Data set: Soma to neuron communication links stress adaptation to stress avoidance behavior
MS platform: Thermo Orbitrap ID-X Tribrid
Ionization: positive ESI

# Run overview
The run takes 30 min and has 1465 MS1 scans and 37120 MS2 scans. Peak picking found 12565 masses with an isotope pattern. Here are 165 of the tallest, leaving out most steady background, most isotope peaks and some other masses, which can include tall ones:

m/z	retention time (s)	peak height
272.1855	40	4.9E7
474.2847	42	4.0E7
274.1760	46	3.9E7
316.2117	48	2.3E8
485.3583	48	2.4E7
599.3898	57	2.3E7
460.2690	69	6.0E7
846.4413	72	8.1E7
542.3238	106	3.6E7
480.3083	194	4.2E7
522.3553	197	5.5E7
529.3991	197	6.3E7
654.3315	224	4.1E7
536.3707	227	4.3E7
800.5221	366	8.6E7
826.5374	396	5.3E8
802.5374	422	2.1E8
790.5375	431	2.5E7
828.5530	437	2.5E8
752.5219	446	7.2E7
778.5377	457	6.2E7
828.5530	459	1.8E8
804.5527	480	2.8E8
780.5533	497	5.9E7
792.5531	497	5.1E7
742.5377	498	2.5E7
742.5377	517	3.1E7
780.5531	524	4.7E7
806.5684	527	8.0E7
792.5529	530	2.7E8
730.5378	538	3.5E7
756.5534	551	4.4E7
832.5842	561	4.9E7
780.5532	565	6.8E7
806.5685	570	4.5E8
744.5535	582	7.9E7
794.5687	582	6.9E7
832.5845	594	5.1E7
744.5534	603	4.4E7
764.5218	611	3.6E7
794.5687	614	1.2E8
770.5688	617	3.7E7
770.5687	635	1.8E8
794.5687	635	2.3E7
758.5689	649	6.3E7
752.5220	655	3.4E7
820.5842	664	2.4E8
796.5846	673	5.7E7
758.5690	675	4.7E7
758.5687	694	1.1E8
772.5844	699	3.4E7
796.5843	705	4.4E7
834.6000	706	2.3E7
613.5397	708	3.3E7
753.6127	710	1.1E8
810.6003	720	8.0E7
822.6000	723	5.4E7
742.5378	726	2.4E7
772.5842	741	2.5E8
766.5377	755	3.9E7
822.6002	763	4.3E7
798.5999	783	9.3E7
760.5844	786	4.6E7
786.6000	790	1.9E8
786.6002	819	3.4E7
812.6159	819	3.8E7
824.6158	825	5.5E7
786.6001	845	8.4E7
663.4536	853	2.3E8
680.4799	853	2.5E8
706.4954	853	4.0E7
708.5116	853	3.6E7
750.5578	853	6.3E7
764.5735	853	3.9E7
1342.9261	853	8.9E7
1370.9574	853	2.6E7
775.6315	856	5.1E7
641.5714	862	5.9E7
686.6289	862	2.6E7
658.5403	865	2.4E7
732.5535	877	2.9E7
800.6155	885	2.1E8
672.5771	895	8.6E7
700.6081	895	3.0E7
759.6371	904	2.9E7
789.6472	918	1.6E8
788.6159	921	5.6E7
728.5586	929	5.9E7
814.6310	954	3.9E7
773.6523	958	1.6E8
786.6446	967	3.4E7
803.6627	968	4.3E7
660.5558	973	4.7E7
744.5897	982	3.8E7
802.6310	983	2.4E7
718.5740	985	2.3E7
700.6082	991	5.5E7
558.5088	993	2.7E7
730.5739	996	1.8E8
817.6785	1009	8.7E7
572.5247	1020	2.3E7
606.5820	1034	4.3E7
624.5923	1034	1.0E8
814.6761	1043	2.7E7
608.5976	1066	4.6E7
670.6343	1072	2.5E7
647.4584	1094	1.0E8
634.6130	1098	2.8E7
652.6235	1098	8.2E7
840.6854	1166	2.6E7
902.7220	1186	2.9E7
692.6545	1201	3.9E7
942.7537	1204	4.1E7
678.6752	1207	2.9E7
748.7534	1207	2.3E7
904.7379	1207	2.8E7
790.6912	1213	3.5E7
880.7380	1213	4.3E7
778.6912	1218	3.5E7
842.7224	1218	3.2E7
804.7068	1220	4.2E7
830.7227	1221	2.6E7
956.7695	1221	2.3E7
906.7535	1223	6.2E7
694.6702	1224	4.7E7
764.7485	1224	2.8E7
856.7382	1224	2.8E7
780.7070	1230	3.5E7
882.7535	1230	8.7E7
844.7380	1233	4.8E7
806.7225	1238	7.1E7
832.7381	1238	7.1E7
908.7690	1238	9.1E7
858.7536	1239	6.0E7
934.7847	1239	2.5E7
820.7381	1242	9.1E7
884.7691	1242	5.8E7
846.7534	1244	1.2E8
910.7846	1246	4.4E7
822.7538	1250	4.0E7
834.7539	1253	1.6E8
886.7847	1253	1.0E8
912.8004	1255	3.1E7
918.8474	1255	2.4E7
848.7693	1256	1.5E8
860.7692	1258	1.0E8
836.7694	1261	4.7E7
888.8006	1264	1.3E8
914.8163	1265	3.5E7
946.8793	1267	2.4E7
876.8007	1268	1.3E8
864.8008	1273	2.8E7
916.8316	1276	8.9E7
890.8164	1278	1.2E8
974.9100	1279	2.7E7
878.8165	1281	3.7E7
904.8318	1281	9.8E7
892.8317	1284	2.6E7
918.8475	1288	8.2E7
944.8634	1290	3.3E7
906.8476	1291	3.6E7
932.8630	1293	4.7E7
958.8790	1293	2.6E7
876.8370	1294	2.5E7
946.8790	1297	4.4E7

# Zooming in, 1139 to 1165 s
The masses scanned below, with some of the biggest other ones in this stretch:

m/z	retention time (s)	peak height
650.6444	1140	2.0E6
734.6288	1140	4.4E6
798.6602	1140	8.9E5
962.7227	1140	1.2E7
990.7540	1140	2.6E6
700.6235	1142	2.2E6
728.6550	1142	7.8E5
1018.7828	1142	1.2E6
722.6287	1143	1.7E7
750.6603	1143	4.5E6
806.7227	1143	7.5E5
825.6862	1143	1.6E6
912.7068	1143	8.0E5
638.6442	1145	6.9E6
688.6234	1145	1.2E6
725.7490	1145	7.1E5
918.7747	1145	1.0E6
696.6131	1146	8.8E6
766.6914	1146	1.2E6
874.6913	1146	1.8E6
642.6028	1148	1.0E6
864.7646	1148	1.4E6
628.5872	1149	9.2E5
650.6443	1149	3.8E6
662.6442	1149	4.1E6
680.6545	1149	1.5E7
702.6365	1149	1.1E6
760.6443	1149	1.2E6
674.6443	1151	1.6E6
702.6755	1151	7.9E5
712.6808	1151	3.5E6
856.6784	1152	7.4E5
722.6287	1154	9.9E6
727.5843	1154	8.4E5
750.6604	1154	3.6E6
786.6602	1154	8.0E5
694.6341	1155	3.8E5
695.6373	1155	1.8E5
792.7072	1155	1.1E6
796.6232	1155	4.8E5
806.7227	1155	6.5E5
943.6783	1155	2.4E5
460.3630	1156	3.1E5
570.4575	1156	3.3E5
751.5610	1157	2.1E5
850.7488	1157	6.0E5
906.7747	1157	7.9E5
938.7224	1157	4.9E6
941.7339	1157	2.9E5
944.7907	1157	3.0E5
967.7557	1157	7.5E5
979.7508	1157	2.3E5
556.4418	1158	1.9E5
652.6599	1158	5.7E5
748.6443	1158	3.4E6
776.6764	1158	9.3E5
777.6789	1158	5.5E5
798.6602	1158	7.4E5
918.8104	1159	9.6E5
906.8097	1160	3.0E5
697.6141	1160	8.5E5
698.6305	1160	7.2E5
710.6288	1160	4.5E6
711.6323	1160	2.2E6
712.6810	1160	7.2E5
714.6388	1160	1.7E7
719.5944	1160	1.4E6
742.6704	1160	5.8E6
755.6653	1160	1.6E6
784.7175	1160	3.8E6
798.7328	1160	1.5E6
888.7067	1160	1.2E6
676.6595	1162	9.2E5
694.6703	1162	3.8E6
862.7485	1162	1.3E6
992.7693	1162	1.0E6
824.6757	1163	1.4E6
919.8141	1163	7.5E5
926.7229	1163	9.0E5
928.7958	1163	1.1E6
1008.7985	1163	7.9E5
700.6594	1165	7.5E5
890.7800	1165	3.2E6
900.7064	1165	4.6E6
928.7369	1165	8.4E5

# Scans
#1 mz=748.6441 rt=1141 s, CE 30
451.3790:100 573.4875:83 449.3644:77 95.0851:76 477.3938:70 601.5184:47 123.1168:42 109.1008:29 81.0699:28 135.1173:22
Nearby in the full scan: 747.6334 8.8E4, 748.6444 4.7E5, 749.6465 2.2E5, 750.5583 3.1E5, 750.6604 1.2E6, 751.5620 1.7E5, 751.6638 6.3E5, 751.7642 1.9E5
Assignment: Level 3: TG 43:3 | C46H82O6 | [M+NH4]+.
Annotated peaks: m/z 601.5184 C39H69O4+; m/z 573.4875 C37H65O4+; m/z 477.3938 C30H53O4+; m/z 135.1173 C10H15+; m/z 123.1168 C9H15+; m/z 109.1008 C8H13+; m/z 95.0851 C7H11+; m/z 81.0699 C6H9+

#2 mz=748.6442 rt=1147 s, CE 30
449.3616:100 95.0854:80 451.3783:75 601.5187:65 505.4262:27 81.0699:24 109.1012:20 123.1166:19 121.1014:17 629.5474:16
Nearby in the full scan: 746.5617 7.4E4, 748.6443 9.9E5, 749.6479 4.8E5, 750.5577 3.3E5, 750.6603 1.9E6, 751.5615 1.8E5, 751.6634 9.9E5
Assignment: [M+NH4]+ of TG 43:3, C46H82O6 (rule-based lipid annotation).
Annotated peaks: m/z 629.5474 C41H73O4+; m/z 601.5187 C39H69O4+; m/z 451.3783 C28H51O4+; m/z 449.3616 C28H49O4+; m/z 123.1166 C9H15+; m/z 121.1014 C9H13+; m/z 109.1012 C8H13+; m/z 95.0854 C7H11+; m/z 81.0699 C6H9+

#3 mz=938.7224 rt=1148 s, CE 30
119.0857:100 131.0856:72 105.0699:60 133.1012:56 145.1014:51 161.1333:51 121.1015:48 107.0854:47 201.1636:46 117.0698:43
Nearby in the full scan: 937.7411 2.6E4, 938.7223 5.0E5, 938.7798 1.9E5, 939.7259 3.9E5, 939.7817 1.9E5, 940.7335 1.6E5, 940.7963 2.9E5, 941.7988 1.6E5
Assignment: The ion is C61H96NO6+. Likely class: Glycerolipids.
Annotated peaks: m/z 201.1636 C15H21+; m/z 145.1014 C11H13+; m/z 133.1012 C10H13+; m/z 131.0856 C10H11+; m/z 121.1015 C9H13+; m/z 119.0857 C9H11+; m/z 117.0698 C9H9+; m/z 107.0854 C8H11+; m/z 105.0699 C8H9+

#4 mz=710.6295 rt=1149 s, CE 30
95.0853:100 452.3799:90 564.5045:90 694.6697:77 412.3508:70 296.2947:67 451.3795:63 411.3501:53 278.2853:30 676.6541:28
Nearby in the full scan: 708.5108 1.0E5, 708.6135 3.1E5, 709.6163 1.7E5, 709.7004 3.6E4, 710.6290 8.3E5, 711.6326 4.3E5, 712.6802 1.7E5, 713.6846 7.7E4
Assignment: Ion formula probably C43H84NO6+.

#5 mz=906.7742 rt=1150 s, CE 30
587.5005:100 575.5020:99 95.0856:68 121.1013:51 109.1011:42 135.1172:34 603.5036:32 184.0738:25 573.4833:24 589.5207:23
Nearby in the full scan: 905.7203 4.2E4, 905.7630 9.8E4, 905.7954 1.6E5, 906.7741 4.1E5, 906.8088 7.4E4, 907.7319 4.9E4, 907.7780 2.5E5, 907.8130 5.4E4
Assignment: Ion formula probably C55H104NO8+.
Annotated peaks: m/z 587.5005 C38H67O4+; m/z 575.5020 C37H67O4+; m/z 135.1172 C10H15+; m/z 121.1013 C9H13+; m/z 109.1011 C8H13+; m/z 95.0856 C7H11+

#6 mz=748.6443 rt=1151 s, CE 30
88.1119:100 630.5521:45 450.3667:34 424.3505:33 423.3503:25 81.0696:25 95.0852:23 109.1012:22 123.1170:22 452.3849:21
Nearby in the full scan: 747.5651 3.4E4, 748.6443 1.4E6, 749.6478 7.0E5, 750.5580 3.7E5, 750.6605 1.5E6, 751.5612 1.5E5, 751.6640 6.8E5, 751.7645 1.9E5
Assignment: Ion formula probably C46H86NO6+.
Annotated peaks: m/z 123.1170 C9H15+; m/z 109.1012 C8H13+; m/z 95.0852 C7H11+; m/z 81.0696 C6H9+

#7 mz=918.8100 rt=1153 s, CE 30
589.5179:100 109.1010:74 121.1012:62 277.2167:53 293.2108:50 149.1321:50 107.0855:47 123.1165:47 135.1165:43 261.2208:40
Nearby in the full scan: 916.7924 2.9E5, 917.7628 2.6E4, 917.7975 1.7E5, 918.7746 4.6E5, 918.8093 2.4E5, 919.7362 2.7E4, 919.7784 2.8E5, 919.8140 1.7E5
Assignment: Fragments with one fitting formula: 149.1321 C11H17+, 135.1165 C10H15+, 123.1165 C9H15+, 121.1012 C9H13+, 109.1010 C8H13+, 107.0855 C8H11+. The spectrum may be mixed.

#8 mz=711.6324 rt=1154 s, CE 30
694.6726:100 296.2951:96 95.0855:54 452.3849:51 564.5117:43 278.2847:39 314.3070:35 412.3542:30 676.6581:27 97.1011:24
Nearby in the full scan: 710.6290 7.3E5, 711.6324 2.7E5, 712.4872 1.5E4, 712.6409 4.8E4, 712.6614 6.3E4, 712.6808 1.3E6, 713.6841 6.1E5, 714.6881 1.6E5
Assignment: The ion is C43H84NO6+. Likely class: Glycerolipids. What was isolated is the M+1 isotope of that ion.

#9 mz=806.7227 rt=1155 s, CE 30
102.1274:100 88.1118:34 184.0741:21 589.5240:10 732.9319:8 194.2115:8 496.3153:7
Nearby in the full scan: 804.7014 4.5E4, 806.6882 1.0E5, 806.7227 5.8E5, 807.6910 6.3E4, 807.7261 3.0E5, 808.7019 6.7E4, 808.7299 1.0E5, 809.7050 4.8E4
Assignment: Ion formula probably C50H96NO6+.

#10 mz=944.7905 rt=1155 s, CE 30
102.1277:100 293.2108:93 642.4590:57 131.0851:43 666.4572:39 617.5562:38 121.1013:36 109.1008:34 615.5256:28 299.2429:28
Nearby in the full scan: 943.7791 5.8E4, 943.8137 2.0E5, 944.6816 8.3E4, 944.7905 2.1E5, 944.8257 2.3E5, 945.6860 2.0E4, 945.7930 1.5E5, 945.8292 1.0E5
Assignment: Fragments with one fitting formula: 131.0851 C10H11+, 121.1013 C9H13+, 109.1008 C8H13+, 102.1277 C6H16N+. The spectrum may be mixed.

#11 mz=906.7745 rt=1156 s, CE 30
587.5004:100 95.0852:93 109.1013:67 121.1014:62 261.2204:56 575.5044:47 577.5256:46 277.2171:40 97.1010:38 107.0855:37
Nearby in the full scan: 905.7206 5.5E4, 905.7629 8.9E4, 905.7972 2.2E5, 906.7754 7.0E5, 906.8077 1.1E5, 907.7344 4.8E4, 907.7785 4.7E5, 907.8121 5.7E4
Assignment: Likely formula C55H100O8 ([M+NH4]+, ion C55H104NO8+). Likely class: Glycerolipids.
Annotated peaks: m/z 587.5004 C38H67O4+; m/z 261.2204 C18H29O+; m/z 121.1014 C9H13+; m/z 109.1013 C8H13+; m/z 107.0855 C8H11+; m/z 97.1010 C7H13+; m/z 95.0852 C7H11+

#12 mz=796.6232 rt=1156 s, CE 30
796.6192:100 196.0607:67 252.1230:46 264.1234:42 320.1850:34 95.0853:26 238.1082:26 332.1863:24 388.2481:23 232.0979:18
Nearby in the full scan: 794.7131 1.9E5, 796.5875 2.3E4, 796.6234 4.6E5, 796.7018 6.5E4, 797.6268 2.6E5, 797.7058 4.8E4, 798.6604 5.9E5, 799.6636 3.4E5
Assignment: Fragments with one fitting formula: 95.0853 C7H11+.

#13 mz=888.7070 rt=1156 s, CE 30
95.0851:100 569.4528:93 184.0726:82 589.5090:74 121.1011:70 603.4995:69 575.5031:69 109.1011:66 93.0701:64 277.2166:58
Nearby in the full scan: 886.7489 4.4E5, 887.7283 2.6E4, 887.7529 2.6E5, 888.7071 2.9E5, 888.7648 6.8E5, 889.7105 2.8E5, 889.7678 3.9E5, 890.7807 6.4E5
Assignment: Fragments with one fitting formula: 121.1011 C9H13+, 109.1011 C8H13+, 95.0851 C7H11+, 93.0701 C7H9+. The spectrum may be mixed.

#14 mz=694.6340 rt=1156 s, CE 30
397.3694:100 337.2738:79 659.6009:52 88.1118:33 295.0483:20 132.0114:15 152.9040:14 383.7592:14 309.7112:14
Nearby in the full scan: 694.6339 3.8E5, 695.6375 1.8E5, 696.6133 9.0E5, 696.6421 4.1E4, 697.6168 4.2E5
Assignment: Ion formula probably C43H84NO5+. A better scan would help confirm this.

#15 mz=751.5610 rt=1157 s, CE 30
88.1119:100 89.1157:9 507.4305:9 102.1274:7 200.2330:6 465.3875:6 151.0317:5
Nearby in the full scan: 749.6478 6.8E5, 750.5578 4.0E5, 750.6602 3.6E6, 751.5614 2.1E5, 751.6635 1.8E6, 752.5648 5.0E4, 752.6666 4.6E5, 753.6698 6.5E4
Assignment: Fragments with one fitting formula: 102.1274 C6H16N+, 88.1119 C5H14N+. The spectrum may be mixed.

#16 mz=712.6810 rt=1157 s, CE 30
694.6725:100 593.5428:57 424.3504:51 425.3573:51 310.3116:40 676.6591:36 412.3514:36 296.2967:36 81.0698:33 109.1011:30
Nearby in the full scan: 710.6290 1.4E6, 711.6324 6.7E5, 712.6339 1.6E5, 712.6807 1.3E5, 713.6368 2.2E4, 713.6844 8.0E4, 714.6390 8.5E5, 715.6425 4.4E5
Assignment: Ion formula probably C44H90NO5+. The spectrum may be mixed.

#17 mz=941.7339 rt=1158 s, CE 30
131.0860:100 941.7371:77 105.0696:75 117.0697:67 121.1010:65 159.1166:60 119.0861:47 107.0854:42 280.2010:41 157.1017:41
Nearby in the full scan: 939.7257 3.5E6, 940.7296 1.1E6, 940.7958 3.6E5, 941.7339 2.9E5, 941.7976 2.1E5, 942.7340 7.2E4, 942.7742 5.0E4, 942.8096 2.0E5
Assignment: Ion formula probably C60H97N2O6+. This ion alone may not settle the call.
Annotated peaks: m/z 941.7371 C60H97N2O6+ precursor; m/z 159.1166 C12H15+; m/z 157.1017 C12H13+; m/z 131.0860 C10H11+; m/z 121.1010 C9H13+; m/z 119.0861 C9H11+; m/z 117.0697 C9H9+; m/z 107.0854 C8H11+; m/z 105.0696 C8H9+

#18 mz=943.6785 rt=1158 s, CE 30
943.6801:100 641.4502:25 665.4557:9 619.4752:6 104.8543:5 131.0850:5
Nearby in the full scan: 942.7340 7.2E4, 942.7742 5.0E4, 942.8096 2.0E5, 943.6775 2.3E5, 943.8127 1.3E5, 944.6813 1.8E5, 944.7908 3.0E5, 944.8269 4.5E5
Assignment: The ion is C61H92NaO6+. This ion alone may not settle the call.

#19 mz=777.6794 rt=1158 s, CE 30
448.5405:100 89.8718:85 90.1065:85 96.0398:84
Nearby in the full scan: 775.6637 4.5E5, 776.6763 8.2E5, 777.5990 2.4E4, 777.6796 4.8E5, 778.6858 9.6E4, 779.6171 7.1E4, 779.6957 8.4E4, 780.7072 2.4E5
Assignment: Ion formula probably C48H90NO6+. What was isolated is the M+1 isotope of that ion.

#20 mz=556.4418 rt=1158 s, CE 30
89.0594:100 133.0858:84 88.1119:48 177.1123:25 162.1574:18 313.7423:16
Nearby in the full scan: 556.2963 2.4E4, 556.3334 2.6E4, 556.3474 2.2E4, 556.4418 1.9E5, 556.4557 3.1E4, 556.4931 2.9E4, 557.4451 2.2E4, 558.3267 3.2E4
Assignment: The ion is C28H62NO9+.
Annotated peaks: m/z 177.1123 C8H17O4+; m/z 133.0858 C6H13O3+; m/z 89.0594 C4H9O2+

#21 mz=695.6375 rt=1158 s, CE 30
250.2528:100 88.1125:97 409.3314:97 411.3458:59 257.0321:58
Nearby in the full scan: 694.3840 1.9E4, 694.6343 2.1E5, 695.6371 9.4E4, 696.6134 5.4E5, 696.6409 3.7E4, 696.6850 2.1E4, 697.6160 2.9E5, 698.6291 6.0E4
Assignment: Ion formula probably C43H84NO5+. What was isolated is the M+1 isotope of that ion.

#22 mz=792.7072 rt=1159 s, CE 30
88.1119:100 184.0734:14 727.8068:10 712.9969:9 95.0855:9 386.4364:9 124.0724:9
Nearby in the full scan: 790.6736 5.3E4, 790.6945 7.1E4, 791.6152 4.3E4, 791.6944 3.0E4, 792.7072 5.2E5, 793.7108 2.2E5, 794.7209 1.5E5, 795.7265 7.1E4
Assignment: Ion formula probably C49H94NO6+.
Annotated peaks: m/z 95.0855 C7H11+

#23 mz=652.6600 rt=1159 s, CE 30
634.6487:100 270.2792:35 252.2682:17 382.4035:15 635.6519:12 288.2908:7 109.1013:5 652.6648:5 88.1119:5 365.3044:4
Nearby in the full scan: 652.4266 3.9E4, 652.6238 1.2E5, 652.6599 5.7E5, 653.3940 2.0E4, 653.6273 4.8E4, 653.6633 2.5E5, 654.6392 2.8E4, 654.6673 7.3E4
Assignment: Likely formula C42H85NO3 ([M+H]+, ion C42H86NO3+).
Annotated peaks: m/z 652.6648 C42H86NO3+ precursor; m/z 634.6487 C42H84NO2+; m/z 382.4035 C25H52NO+; m/z 270.2792 C17H36NO+; m/z 252.2682 C17H34N+; m/z 109.1013 C8H13+; m/z 88.1119 C5H14N+

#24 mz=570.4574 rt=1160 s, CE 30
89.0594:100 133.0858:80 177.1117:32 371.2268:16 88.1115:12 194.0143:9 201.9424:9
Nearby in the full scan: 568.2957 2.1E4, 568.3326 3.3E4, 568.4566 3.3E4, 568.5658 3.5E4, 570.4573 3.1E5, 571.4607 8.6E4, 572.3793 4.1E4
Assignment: Likely formula C29H60O9 ([M+NH4]+, ion C29H64NO9+). Likely class: Organooxygen compounds.
Possible structures for C29H60O9 [M+NH4]+ (probability): CCCCCCCCCCCC(C)OCCOCCOCCOCCOCCOCCOCCOCCO (0.26); CCCCCCCCCCCCCOCCOCCOCCOCCOCCOCCOCCOCCO (0.14); CCCCCCCCCCC(CC)OCCOCCOCCOCCOCCOCCOCCOCCO (in silico) (0.04); CCCCCCC(CCCCCC)OCCOCCOCCOCCOCCOCCOCCOCCO (in silico) (0.03); something else (0.53)
Annotated peaks: m/z 371.2268 C16H35O9+; m/z 177.1117 C8H17O4+; m/z 133.0858 C6H13O3+; m/z 89.0594 C4H9O2+

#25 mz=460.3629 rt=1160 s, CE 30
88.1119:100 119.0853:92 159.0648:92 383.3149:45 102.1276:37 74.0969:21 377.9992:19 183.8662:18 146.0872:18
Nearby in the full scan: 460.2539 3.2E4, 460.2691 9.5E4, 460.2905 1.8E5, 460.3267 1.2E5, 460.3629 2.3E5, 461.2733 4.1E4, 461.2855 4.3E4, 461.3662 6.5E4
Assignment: The ion is C25H50NO6+.
Annotated peaks: m/z 383.3149 C23H43O4+; m/z 159.0648 C7H11O4+; m/z 119.0853 C9H11+

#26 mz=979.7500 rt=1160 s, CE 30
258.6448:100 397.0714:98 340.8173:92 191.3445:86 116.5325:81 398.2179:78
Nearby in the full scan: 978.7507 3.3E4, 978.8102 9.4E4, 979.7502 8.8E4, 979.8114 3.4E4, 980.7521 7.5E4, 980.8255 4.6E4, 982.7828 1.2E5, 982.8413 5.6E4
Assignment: Ion formula probably C63H99N2O6+. This ion alone may not settle the call. Some main peaks are unassigned, so the spectrum may be mixed.

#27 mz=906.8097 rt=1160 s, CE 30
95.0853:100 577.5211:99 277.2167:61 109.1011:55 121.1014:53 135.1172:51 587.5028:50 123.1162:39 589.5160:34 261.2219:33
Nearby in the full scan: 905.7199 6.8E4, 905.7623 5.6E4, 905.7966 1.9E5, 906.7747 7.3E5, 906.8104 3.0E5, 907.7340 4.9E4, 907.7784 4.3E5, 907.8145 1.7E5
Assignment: Fragments with one fitting formula: 123.1162 C9H15+, 121.1014 C9H13+, 109.1011 C8H13+, 95.0853 C7H11+. The spectrum may be mixed.

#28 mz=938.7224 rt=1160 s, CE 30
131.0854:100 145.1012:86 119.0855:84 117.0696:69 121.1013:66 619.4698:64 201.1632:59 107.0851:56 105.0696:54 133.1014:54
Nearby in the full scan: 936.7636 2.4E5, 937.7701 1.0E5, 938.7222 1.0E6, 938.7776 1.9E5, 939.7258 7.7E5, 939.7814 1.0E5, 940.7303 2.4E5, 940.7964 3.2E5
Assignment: The ion is C61H96NO6+. Likely class: Glycerolipids.
Annotated peaks: m/z 619.4698 C41H63O4+; m/z 201.1632 C15H21+; m/z 145.1012 C11H13+; m/z 133.1014 C10H13+; m/z 131.0854 C10H11+; m/z 121.1013 C9H13+; m/z 119.0855 C9H11+; m/z 117.0696 C9H9+; m/z 107.0851 C8H11+; m/z 105.0696 C8H9+

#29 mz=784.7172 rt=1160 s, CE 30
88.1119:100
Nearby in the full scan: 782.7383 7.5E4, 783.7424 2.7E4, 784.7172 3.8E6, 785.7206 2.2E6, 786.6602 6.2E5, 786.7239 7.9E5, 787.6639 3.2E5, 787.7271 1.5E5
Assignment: Ion formula probably C51H94NO4+. A better scan would help confirm this.

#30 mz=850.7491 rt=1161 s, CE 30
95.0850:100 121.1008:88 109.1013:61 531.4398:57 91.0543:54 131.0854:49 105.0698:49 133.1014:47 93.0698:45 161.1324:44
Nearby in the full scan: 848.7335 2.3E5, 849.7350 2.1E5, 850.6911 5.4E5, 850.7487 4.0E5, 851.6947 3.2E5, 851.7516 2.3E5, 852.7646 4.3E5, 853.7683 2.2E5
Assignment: Fragments with one fitting formula: 161.1324 C12H17+, 131.0854 C10H11+, 121.1008 C9H13+, 109.1013 C8H13+, 105.0698 C8H9+, 95.0850 C7H11+, 93.0698 C7H9+, 91.0543 C7H7+. The spectrum may be mixed.

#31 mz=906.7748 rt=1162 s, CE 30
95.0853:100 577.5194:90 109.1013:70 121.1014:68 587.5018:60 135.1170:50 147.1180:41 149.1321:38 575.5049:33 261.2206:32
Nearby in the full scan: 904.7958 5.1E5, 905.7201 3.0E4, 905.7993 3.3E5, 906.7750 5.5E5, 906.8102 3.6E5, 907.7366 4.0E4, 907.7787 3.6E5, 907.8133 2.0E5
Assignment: Ion formula probably C55H104NO8+. Likely class: Glycerolipids.
Annotated peaks: m/z 587.5018 C38H67O4+; m/z 577.5194 C37H69O4+; m/z 261.2206 C18H29O+; m/z 149.1321 C11H17+; m/z 135.1170 C10H15+; m/z 121.1014 C9H13+; m/z 109.1013 C8H13+; m/z 95.0853 C7H11+

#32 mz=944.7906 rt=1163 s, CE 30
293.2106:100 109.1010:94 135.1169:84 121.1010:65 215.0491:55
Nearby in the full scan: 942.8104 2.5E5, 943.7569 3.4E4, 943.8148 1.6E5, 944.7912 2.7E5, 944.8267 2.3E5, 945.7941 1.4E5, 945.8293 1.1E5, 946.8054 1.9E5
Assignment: Ion formula probably C58H106NO8+.
Annotated peaks: m/z 293.2106 C18H29O3+; m/z 135.1169 C10H15+; m/z 121.1010 C9H13+; m/z 109.1010 C8H13+

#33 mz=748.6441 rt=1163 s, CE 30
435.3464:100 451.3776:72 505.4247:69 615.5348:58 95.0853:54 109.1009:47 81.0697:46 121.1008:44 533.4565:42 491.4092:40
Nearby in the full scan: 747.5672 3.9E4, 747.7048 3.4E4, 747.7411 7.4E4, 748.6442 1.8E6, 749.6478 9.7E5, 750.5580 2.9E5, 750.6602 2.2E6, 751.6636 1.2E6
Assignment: The ion is C46H86NO6+.
Annotated peaks: m/z 615.5348 C40H71O4+; m/z 533.4565 C34H61O4+; m/z 505.4247 C32H57O4+; m/z 491.4092 C31H55O4+; m/z 451.3776 C28H51O4+; m/z 435.3464 C27H47O4+; m/z 121.1008 C9H13+; m/z 109.1009 C8H13+; m/z 95.0853 C7H11+; m/z 81.0697 C6H9+

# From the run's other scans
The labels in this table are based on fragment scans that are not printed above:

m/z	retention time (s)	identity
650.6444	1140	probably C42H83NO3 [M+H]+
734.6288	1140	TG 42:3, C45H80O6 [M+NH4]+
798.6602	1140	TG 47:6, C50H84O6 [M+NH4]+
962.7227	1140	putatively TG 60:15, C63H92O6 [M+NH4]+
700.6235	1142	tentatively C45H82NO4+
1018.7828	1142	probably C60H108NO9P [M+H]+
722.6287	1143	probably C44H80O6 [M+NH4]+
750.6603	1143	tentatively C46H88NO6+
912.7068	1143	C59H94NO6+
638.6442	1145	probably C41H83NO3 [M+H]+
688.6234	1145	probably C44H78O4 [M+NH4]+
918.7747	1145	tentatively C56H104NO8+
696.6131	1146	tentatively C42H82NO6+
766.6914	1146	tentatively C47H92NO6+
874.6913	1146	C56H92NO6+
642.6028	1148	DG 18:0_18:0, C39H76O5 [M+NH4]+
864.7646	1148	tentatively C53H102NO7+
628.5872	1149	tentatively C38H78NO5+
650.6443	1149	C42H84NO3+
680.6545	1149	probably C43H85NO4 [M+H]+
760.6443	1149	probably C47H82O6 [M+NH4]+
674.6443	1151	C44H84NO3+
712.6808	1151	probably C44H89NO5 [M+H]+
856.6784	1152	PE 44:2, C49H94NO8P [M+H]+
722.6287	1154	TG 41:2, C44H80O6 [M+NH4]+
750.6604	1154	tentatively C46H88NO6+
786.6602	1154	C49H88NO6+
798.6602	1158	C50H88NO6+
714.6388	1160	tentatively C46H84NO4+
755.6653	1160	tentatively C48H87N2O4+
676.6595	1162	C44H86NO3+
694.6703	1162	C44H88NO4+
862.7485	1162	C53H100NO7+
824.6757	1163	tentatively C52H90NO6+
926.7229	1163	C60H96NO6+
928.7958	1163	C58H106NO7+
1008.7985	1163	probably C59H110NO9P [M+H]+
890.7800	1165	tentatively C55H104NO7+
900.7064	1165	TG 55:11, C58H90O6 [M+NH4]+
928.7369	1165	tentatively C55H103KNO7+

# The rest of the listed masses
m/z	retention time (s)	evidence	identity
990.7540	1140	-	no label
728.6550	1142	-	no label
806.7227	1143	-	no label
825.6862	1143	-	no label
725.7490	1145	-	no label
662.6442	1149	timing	probably [M+H-H2O]+ of the molecule that gives 680.6545 (C43H85NO4)
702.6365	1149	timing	probably [M+Na]+ of the molecule that gives 680.6545 (C43H85NO4)
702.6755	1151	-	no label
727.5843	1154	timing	probably [M+Na]+ of the molecule that gives 722.6287 (TG 41:2)
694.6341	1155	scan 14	tentatively C43H84NO5+
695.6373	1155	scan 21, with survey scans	probably an isotope peak of 694.6341
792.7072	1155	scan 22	tentatively C49H94NO6+
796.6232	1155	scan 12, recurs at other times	no label (perhaps background, or a peak's tail)
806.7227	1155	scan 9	tentatively C50H96NO6+
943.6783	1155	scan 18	probably C61H92NaO6+
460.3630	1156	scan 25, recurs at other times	C25H50NO6+ (perhaps background, or a peak's tail)
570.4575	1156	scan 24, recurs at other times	probably C29H60O9 [M+NH4]+ (perhaps background, or a peak's tail)
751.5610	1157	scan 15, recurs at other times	no label (perhaps background, or a peak's tail)
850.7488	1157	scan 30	no label
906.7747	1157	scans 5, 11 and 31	probably C55H100O8 [M+NH4]+
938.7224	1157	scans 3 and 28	C61H96NO6+
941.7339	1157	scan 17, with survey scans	probably an isotope peak of 938.7224, and not the ion that its scan alone suggests
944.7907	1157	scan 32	tentatively C58H106NO8+
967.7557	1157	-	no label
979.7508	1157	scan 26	tentatively C63H99N2O6+ (the spectrum may be mixed)
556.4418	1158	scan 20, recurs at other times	C28H62NO9+ (perhaps background, or a peak's tail)
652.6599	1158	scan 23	probably C42H85NO3 [M+H]+
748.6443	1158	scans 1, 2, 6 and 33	TG 43:3, C46H82O6 [M+NH4]+
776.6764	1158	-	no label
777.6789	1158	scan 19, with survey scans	probably an isotope peak of 776.6764
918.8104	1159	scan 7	no label
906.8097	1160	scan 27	no label
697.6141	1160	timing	probably [M+H]+ of the molecule that gives 714.6388 (tentatively C46H80O4)
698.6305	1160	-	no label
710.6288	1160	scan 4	tentatively C43H84NO6+
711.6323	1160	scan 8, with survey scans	probably an isotope peak of 710.6288
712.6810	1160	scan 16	tentatively C44H90NO5+ (the spectrum may be mixed)
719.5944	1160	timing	probably [M+Na]+ of the molecule that gives 714.6388 (tentatively C46H80O4)
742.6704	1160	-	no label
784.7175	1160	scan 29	tentatively C51H94NO4+
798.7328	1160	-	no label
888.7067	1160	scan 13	no label
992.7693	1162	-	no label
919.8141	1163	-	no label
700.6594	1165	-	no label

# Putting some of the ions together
- At 1149 s, 3 masses probably come from one molecule, C43H85NO4: 680.6545 [M+H]+, 702.6365 [M+Na]+ and 662.6442 [M+H-H2O]+.
- At 1154 s, 2 masses probably come from one molecule, TG 41:2 (C44H80O6): 722.6287 [M+NH4]+ and 727.5843 [M+Na]+.
- At 1160 s, 3 masses probably come from one molecule, C46H80O4: 714.6388 [M+NH4]+, 697.6141 [M+H]+ and 719.5944 [M+Na]+.